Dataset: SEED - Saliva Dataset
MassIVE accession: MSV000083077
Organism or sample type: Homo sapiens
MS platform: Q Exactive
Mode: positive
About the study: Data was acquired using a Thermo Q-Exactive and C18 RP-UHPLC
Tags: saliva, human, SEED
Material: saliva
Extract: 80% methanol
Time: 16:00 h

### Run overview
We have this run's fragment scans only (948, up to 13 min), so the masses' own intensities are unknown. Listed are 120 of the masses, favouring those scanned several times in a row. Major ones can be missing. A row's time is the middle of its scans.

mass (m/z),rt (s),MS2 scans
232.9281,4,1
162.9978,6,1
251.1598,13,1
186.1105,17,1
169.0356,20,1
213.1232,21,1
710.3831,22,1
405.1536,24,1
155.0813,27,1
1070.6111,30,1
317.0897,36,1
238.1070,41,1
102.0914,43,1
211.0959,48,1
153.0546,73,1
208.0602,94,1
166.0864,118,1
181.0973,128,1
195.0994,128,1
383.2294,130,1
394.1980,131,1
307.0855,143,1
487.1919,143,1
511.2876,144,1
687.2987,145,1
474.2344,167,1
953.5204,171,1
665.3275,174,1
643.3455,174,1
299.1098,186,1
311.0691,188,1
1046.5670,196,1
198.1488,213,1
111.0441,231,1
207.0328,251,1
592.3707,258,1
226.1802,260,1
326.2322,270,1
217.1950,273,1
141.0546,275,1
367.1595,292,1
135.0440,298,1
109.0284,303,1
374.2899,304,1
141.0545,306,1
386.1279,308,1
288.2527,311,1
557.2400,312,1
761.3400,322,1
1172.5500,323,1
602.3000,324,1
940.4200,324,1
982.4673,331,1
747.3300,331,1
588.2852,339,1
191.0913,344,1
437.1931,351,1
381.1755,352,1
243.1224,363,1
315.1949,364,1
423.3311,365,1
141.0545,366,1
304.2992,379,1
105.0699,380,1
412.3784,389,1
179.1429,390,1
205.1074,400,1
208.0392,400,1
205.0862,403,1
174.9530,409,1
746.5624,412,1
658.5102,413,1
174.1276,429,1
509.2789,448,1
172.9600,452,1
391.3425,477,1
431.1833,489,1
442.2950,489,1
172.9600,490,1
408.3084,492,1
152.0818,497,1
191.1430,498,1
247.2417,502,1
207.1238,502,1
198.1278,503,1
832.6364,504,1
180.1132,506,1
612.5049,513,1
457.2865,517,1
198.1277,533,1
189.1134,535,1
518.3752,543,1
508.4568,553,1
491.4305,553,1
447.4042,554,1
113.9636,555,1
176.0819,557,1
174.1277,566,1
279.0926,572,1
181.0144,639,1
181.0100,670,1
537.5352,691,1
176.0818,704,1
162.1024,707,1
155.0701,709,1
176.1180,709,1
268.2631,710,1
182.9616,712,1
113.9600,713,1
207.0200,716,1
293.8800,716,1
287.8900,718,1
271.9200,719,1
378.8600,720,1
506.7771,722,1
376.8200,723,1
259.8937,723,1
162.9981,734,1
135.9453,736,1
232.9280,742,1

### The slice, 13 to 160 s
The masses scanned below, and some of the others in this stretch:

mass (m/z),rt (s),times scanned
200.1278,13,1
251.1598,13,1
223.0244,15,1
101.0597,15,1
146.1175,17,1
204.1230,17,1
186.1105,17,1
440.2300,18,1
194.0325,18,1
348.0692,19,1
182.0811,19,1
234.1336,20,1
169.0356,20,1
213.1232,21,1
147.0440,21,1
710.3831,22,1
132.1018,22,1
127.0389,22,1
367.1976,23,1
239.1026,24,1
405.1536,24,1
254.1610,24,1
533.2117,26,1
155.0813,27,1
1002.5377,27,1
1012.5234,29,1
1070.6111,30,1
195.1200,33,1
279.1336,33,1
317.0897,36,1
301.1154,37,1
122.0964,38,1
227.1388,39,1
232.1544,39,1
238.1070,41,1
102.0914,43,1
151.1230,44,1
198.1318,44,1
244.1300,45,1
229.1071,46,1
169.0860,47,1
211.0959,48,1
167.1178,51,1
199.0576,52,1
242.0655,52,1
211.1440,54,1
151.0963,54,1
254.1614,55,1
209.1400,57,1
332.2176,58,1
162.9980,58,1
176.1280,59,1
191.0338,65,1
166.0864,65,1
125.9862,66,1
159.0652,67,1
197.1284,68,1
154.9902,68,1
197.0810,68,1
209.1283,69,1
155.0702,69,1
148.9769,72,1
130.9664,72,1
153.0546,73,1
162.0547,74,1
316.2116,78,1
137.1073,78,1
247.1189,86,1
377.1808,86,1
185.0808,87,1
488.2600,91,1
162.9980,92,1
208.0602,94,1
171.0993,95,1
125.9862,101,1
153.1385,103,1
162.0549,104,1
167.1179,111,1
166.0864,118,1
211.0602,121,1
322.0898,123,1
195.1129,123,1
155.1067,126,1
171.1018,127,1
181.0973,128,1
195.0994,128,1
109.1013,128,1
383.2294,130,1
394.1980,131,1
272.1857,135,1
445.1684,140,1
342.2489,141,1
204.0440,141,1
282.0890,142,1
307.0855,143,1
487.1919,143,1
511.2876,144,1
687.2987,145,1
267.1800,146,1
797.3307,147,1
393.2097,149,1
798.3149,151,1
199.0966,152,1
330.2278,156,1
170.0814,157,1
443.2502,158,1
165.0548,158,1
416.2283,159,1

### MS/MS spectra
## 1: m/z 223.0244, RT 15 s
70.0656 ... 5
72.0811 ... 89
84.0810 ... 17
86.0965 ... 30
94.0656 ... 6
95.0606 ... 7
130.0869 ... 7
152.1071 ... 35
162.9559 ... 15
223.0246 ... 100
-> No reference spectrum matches. No confident formula.

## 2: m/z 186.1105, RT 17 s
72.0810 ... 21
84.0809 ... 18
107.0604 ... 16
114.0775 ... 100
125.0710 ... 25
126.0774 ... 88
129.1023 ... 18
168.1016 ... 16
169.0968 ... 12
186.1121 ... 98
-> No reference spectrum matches. No confident formula. Small ions: 129.1023 C6H13N2O+, 125.0710 C6H9N2O+, 72.0810 C4H10N+.

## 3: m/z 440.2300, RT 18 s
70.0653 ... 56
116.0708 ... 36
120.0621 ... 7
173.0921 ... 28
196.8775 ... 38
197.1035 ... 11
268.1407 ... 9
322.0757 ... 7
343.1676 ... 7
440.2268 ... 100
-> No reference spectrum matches. No confident formula. Small ions: 173.0921 C7H13N2O3+, 116.0708 C5H10NO2+, 70.0653 C4H8N+.

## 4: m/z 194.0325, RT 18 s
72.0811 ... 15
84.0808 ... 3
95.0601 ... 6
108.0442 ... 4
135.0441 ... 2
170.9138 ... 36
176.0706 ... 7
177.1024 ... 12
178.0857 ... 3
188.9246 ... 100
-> Ion formula probably C6H9KN3O2+. Another ion of the same compound would help confirm this. Some main peaks are unassigned, so the spectrum may be mixed.

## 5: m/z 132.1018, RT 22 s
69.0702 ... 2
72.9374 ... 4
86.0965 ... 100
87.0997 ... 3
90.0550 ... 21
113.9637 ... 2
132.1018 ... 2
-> [M+H]+ of C6H13NO2; a weak lead is Leucine, CC(C)CC(N)C(=O)O or something close to it.
Assigned peaks: 86.0965 C5H12N+; 90.0550 C3H8NO2+; 132.1018 C6H14NO2+ precursor

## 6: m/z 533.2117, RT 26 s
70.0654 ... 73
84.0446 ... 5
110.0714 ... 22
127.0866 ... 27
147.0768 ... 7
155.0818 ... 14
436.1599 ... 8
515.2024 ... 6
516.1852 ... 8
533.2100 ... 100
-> Ion formula probably C22H34KN6O7+. Another ion of the same compound would help confirm this.
Assigned peaks: 70.0654 C4H8N+; 84.0446 C4H6NO+; 110.0714 C5H8N3+; 127.0866 C6H11N2O+; 147.0768 C5H11N2O3+; 155.0818 C7H11N2O2+; 436.1599 C17H27KN5O6+; 515.2024 C22H32KN6O6+; 516.1852 C22H31KN5O7+; 533.2100 C22H34KN6O7+ precursor

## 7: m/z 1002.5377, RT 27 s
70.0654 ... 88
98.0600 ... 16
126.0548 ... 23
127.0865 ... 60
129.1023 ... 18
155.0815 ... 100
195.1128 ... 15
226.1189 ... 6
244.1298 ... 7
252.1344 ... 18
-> Ion C45H72N13O13+, likely [M+H]+ of C45H71N13O13; structure open.
Assigned peaks: 70.0654 C4H8N+; 98.0600 C5H8NO+; 126.0548 C6H8NO2+; 127.0865 C6H11N2O+; 129.1023 C6H13N2O+; 155.0815 C7H11N2O2+; 195.1128 C10H15N2O2+; 226.1189 C10H16N3O3+; 252.1344 C12H18N3O3+

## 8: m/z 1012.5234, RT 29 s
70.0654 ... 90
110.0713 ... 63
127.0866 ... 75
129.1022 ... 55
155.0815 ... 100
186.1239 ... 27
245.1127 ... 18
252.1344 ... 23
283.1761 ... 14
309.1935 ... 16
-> Ion C46H70N13O13+, likely [M+H]+ of C46H69N13O13; structure open.
Assigned peaks: 70.0654 C4H8N+; 110.0713 C5H8N3+; 127.0866 C6H11N2O+; 129.1022 C6H13N2O+; 155.0815 C7H11N2O2+; 186.1239 C8H16N3O2+; 245.1127 C10H17N2O5+; 252.1344 C12H18N3O3+; 309.1935 C17H27NO4+•

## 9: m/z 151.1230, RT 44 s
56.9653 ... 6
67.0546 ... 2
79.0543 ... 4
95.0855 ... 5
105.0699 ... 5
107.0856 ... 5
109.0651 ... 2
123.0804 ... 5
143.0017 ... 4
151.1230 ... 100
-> Ion formula probably C9H15N2+. A better scan would help confirm this.

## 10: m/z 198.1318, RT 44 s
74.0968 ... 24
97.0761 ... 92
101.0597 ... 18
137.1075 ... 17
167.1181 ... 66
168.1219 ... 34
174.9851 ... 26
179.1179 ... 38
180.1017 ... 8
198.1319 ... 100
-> Ion formula probably C10H17N2O2+. What was isolated is the M+1 isotope of that ion.

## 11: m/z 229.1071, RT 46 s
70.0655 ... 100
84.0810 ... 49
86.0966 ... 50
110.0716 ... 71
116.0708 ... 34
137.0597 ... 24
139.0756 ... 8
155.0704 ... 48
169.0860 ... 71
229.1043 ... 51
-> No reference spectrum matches. No confident formula. Mass differences fit C2H4O2 to 169.0860. Small ions: 155.0704 C8H11O3+, 139.0756 C8H11O2+, 110.0716 C5H8N3+, 86.0966 C5H12N+, 84.0810 C5H10N+, 70.0655 C4H8N+.

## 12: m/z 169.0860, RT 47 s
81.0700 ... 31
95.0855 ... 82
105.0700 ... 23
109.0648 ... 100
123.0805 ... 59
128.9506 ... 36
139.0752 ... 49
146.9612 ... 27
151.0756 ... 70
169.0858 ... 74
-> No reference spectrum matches. No confident formula. Mass differences fit H2O to 151.0756, CH2O2 to 123.0805, C2H4O2 to 109.0648, C2H2O3 to 95.0855. Small ions: 151.0756 C9H11O2+, 123.0805 C8H11O+, 109.0648 C7H9O+, 105.0700 C8H9+, 95.0855 C7H11+, 81.0700 C6H9+.

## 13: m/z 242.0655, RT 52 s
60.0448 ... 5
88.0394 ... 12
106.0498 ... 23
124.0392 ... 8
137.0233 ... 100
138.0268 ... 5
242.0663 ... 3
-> [M+H]+ of C10H11NO6; best candidate, uncertain: N-(2,3-Dihydroxybenzoyl)-serine, O=C(NC(CO)C(=O)O)c1cccc(O)c1O.
Assigned peaks: 60.0448 C2H6NO+; 88.0394 C3H6NO2+; 106.0498 C3H8NO3+; 124.0392 C6H6NO2+; 137.0233 C7H5O3+; 242.0663 C10H12NO6+ precursor
Possible structures for C10H11NO6 [M+H]+ (probability): N-(2,3-Dihydroxybenzoyl)-serine, O=C(NC(CO)C(=O)O)c1cccc(O)c1O: 52%; 2-[(2,4-dihydroxybenzoyl)amino]-3-hydroxypropanoic acid, O=C(NC(CO)C(=O)O)c1ccc(O)cc1O: 14%; 2-[(2,6-dihydroxybenzoyl)amino]-3-hydroxypropanoic acid, O=C(NC(CO)C(=O)O)c1c(O)cccc1O: 7%; not listed: 27%

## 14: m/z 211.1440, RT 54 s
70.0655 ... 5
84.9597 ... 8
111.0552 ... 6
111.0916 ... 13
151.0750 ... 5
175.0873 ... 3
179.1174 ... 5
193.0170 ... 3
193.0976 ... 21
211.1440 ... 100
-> Ion formula probably C11H19N2O2+.

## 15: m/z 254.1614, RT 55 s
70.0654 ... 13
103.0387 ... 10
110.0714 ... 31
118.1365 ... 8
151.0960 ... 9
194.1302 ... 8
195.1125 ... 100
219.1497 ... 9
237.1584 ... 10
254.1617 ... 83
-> [M+H]+ of C11H19N5O2; a weak lead is Verpacamide A, NC(N)=NCCCC1NC(=O)C2CCCN2C1=O or something close to it.
Assigned peaks: 70.0654 C4H8N+; 110.0714 C5H8N3+; 195.1125 C10H15N2O2+; 237.1584 C11H19N5O+•; 254.1617 C11H20N5O2+ precursor

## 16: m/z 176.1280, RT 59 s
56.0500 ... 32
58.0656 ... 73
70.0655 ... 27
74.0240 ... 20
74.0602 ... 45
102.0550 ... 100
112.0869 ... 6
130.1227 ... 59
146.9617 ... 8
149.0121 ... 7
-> [M+H]+ of C8H17NO3; best candidate, uncertain: 2-amino-4-butoxybutanoic acid, CCCCOCCC(N)C(=O)O. Class: Carboxylic acids and derivatives.
Assigned peaks: 56.0500 C3H6N+; 58.0656 C3H8N+; 70.0655 C4H8N+; 74.0240 C2H4NO2+; 74.0602 C3H8NO+; 102.0550 C4H8NO2+; 130.1227 C7H16NO+
Possible structures for C8H17NO3 [M+H]+ (probability): 2-amino-4-butoxybutanoic acid, CCCCOCCC(N)C(=O)O: 53%; not listed: 47%

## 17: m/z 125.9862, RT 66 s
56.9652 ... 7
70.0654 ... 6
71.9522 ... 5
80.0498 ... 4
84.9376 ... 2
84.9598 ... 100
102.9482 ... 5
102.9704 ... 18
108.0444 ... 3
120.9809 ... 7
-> Reads as calcium adduct ion (CaC3H4NO2+).

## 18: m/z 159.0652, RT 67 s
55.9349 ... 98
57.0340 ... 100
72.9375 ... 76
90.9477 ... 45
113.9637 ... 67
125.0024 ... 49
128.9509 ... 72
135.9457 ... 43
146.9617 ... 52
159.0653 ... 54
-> Ion formula probably C7H11O4+. Some main peaks are unassigned, so the spectrum may be mixed.

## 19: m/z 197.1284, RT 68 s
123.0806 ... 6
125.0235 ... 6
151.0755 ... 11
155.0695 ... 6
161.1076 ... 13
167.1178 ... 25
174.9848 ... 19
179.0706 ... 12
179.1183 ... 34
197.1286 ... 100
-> Ion formula probably C10H17N2O2+.
Assigned peaks: 123.0806 C8H11O+; 151.0755 C9H11O2+; 161.1076 C10H13N2+; 167.1178 C9H15N2O+; 179.1183 C10H15N2O+; 197.1286 C10H17N2O2+ precursor

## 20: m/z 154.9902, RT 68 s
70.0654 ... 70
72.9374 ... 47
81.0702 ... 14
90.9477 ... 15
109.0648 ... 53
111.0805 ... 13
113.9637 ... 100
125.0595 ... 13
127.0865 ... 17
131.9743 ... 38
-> Reads as iron adduct ion (FeC4H7N2O+).

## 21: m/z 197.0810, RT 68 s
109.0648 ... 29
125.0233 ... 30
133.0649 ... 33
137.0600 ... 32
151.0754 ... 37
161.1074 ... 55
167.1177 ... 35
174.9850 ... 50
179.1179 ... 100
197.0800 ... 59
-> The ion is C10H13O4+.

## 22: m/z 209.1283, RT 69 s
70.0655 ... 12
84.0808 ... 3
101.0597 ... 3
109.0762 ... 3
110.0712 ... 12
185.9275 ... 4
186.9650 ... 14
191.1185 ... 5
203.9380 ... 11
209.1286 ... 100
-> Ion formula probably C11H17N2O2+.

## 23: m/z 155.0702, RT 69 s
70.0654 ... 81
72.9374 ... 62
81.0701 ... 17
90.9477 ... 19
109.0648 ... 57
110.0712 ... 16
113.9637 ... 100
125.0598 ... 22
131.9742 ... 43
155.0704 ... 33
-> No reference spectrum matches. No confident formula. Mass differences fit CH2O to 125.0598, CH2O2 to 109.0648, C2H2O3 to 81.0701. Small ions: 125.0598 C7H9O2+, 110.0712 C5H8N3+, 109.0648 C7H9O+, 81.0701 C6H9+.

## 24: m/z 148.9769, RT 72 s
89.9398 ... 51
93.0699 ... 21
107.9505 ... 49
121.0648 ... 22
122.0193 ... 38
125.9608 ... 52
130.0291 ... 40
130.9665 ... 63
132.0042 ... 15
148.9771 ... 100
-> Likely inorganic or metal-containing ion.

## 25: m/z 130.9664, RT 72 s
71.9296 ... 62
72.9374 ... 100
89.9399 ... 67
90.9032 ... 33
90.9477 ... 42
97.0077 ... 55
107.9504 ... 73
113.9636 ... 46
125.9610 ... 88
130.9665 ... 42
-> Reads as iron adduct ion (FeC2H5NO2+).

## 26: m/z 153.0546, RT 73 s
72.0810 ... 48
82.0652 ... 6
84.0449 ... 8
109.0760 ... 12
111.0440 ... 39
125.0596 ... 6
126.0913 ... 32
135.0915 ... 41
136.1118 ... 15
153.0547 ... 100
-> The ion is C8H9O3+.

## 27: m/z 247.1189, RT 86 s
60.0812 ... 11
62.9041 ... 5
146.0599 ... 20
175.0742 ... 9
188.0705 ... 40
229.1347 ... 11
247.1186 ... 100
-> Ion formula probably C12H15N4O2+. A better scan would help confirm this.
Assigned peaks: 60.0812 C3H10N+; 146.0599 C9H8NO+; 175.0742 C9H9N3O+•; 188.0705 C11H10NO2+; 247.1186 C12H15N4O2+ precursor

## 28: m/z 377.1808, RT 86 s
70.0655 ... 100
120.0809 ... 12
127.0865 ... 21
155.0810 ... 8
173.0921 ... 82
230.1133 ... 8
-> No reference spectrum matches. No confident formula. Small ions: 173.0921 C7H13N2O3+, 127.0865 C6H11N2O+, 120.0809 C8H10N+, 70.0655 C4H8N+.

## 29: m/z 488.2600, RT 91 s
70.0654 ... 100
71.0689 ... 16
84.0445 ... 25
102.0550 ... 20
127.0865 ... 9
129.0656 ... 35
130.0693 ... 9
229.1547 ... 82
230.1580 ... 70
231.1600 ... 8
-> Ion formula probably C21H35N7NaO5+. Another ion of the same compound would help confirm this.
Assigned peaks: 70.0654 C4H8N+; 84.0445 C4H6NO+; 102.0550 C4H8NO2+; 127.0865 C6H11N2O+; 129.0656 C5H9N2O2+; 229.1547 C11H21N2O3+; 230.1580 C7H21N5NaO2+

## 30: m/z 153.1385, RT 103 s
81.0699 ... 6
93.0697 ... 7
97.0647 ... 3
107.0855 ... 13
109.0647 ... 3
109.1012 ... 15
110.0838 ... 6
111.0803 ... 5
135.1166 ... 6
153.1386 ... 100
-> Ion formula probably C9H17N2+.
Assigned peaks: 81.0699 C6H9+; 93.0697 C7H9+; 107.0855 C8H11+; 109.1012 C8H13+; 153.1386 C9H17N2+ precursor

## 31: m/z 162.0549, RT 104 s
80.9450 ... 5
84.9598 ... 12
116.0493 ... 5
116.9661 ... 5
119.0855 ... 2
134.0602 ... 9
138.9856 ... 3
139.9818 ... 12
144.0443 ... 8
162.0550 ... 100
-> Ion C9H8NO2+, likely [M+H]+ of C9H7NO2; structure open.

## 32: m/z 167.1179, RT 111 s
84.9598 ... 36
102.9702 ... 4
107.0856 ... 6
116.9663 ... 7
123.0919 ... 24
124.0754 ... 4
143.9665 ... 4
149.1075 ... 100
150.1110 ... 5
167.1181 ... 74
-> Ion C9H15N2O+, likely [M+H]+ of C9H14N2O; structure open.
Assigned peaks: 107.0856 C8H11+; 123.0919 C7H11N2+; 124.0754 C7H10NO+; 149.1075 C9H13N2+; 167.1181 C9H15N2O+ precursor

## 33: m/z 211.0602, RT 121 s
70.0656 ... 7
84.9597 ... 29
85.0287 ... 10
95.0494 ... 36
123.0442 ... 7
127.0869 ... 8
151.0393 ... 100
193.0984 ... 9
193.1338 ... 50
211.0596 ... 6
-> Ion C10H11O5+, likely [M+H]+ of C10H10O5; structure open.
Assigned peaks: 85.0287 C4H5O2+; 95.0494 C6H7O+; 123.0442 C7H7O2+; 151.0393 C8H7O3+; 211.0596 C10H11O5+ precursor

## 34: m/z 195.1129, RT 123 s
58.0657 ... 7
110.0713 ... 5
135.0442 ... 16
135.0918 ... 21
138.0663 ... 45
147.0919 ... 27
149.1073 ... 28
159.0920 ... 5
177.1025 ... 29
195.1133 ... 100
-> Ion C10H15N2O2+, likely [M+H]+ of C10H14N2O2; structure open.
Assigned peaks: 58.0657 C3H8N+; 135.0442 C8H7O2+; 135.0918 C8H11N2+; 147.0919 C9H11N2+; 149.1073 C9H13N2+; 159.0920 C10H11N2+; 177.1025 C10H13N2O+; 195.1133 C10H15N2O2+ precursor

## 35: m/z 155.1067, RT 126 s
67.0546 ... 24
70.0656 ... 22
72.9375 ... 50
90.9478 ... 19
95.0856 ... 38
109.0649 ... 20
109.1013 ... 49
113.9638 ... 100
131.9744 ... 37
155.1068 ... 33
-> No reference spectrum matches. No confident formula. Mass differences fit CH2O2 to 109.1013, C2H6O to 109.0649, C2H4O2 to 95.0856. Small ions: 109.1013 C8H13+, 109.0649 C7H9O+, 95.0856 C7H11+, 67.0546 C5H7+.

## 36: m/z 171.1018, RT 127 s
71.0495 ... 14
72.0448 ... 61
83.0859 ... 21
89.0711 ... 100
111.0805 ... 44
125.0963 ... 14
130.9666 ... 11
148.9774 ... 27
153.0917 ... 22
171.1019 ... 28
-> The ion is C9H15O3+. A better scan would help confirm this.

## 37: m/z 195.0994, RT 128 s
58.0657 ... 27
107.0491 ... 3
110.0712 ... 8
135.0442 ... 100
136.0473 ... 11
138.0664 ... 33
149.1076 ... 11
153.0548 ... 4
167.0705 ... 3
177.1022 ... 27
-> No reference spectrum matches. No confident formula. Small ions: 149.1076 C9H13N2+, 138.0664 C6H8N3O+, 110.0712 C5H8N3+, 58.0657 C3H8N+.

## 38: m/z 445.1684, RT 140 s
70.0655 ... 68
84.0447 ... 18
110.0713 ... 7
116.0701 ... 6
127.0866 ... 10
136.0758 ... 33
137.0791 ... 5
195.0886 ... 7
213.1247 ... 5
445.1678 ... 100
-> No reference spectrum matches. No confident formula. Small ions: 136.0758 C8H10NO+, 127.0866 C6H11N2O+, 116.0701 C5H10NO2+, 110.0713 C5H8N3+, 84.0447 C4H6NO+, 70.0655 C4H8N+.

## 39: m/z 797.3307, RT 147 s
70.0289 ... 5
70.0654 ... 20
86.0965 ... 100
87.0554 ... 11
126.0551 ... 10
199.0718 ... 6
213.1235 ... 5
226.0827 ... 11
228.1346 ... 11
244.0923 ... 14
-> Ion formula probably C31H50N8NaO15+. Another ion of the same compound would help confirm this.
Assigned peaks: 70.0289 C3H4NO+; 70.0654 C4H8N+; 86.0965 C5H12N+; 87.0554 C3H7N2O+; 126.0551 C6H8NO2+; 213.1235 C10H17N2O3+; 228.1346 C10H18N3O3+

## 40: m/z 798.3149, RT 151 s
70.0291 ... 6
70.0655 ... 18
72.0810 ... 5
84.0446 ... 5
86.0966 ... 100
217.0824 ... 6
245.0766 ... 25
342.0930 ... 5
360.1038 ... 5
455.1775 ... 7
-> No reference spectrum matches. No confident formula. Small ions: 86.0966 C5H12N+, 72.0810 C4H10N+, 70.0655 C4H8N+, 70.0291 C3H4NO+.

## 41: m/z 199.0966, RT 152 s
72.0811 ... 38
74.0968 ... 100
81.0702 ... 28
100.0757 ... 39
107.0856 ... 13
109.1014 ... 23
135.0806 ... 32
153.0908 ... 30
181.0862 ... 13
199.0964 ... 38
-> Ion formula probably C10H15O4+.

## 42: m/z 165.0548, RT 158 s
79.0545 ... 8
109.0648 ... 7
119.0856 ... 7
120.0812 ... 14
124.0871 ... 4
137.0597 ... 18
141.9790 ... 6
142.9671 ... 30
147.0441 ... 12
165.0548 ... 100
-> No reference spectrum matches. No confident formula. Mass differences fit H2O to 147.0441, CO to 137.0597, C3H2O3 to 79.0545. Small ions: 109.0648 C7H9O+, 79.0545 C6H7+.

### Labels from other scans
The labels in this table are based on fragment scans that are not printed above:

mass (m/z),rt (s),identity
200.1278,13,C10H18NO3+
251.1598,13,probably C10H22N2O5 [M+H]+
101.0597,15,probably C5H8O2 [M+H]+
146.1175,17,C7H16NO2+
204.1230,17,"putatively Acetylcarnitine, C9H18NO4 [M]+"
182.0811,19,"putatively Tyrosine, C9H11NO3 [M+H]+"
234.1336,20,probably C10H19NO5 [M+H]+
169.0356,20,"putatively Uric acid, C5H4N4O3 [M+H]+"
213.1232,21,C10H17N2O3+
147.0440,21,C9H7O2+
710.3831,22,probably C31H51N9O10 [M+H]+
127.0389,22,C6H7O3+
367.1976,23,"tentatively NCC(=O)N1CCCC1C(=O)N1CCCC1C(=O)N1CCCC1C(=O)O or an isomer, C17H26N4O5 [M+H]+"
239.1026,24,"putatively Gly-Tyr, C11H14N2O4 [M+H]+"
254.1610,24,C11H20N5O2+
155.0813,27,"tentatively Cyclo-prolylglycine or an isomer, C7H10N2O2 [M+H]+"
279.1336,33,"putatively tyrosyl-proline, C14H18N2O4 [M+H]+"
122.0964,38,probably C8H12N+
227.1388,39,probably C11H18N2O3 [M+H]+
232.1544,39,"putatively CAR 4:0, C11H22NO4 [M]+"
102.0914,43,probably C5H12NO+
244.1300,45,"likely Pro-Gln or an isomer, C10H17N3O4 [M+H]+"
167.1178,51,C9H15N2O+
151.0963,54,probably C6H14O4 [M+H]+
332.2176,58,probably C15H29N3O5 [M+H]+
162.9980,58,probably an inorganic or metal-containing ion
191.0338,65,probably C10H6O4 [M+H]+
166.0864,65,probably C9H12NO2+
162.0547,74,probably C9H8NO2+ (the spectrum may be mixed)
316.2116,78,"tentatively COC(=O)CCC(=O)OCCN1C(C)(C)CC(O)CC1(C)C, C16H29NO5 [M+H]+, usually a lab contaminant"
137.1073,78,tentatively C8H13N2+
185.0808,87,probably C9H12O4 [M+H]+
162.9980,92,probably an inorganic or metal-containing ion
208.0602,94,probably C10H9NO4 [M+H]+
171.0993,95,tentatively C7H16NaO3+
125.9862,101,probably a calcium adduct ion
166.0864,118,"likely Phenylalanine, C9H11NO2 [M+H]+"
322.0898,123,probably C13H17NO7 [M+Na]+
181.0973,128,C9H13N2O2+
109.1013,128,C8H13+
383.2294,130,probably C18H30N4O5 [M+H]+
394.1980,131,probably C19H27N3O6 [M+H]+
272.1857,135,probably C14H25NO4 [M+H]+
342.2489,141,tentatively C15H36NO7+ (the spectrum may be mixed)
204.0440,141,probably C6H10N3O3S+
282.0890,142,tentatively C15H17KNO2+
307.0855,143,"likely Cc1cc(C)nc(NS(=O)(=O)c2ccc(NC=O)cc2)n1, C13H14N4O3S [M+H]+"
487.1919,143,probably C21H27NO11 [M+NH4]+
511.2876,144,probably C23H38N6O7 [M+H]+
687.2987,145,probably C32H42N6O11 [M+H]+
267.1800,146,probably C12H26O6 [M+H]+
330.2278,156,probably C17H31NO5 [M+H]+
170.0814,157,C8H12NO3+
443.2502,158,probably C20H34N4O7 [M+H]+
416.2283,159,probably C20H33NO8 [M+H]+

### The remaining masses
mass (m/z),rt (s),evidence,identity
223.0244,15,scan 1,unknown
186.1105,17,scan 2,unknown
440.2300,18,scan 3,unknown
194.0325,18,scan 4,tentatively C6H9KN3O2+ (the spectrum may be mixed)
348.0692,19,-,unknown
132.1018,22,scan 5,"tentatively Leucine or an isomer, C6H13NO2 [M+H]+"
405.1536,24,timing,probably [M+K]+ of the molecule that gives 367.1976 (tentatively NCC(=O)N1CCCC1C(=O)N1CCCC1C(=O)N1CCCC1C(=O)O or an isomer)
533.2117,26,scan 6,tentatively C22H34KN6O7+
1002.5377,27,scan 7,probably C45H71N13O13 [M+H]+
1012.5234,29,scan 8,probably C46H69N13O13 [M+H]+
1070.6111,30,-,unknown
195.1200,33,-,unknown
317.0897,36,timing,probably [M+K]+ of the molecule that gives 279.1336 (putatively tyrosyl-proline)
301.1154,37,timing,probably [M+Na]+ of the molecule that gives 279.1336 (putatively tyrosyl-proline)
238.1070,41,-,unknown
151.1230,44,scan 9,tentatively C9H15N2+
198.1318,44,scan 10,perhaps an isotope peak of C10H17N2O2+
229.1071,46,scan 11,unknown
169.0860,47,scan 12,unknown
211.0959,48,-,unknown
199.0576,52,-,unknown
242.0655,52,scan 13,"tentatively N-(2,3-Dihydroxybenzoyl)-serine, C10H11NO6 [M+H]+"
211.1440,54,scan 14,tentatively C11H19N2O2+
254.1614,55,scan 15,"tentatively Verpacamide A or an isomer, C11H19N5O2 [M+H]+"
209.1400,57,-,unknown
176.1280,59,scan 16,"tentatively 2-amino-4-butoxybutanoic acid, C8H17NO3 [M+H]+"
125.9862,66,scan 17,probably a calcium adduct ion
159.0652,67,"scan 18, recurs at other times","tentatively C7H11O4+ (the spectrum may be mixed) (perhaps background, or a peak's tail)"
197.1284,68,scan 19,tentatively C10H17N2O2+
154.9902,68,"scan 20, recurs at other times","probably an iron adduct ion (perhaps background, or a peak's tail)"
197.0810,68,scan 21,probably C10H13O4+
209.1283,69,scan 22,tentatively C11H17N2O2+
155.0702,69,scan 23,unknown
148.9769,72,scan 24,probably an inorganic or metal-containing ion
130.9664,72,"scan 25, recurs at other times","probably an iron adduct ion (perhaps background, or a peak's tail)"
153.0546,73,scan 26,probably C8H9O3+
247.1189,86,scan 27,tentatively C12H15N4O2+
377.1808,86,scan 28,unknown
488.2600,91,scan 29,tentatively C21H35N7NaO5+
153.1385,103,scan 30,tentatively C9H17N2+
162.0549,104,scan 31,probably C9H7NO2 [M+H]+
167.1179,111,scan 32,probably C9H14N2O [M+H]+
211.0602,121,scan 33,probably C10H10O5 [M+H]+
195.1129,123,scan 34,probably C10H14N2O2 [M+H]+
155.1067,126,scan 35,unknown
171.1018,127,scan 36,probably C9H15O3+
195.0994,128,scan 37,unknown
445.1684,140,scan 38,unknown
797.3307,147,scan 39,tentatively C31H50N8NaO15+
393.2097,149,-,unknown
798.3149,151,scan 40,unknown
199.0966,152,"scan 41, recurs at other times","tentatively C10H15O4+ (perhaps background, or a peak's tail)"
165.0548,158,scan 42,unknown

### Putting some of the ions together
- At 23 s, 2 masses probably come from one molecule, tentatively NCC(=O)N1CCCC1C(=O)N1CCCC1C(=O)N1CCCC1C(=O)O or an isomer (C17H26N4O5): 367.1976 [M+H]+ and 405.1536 [M+K]+.
- At 33 s, 3 masses probably come from one molecule, putatively tyrosyl-proline (C14H18N2O4): 279.1336 [M+H]+, 301.1154 [M+Na]+ and 317.0897 [M+K]+.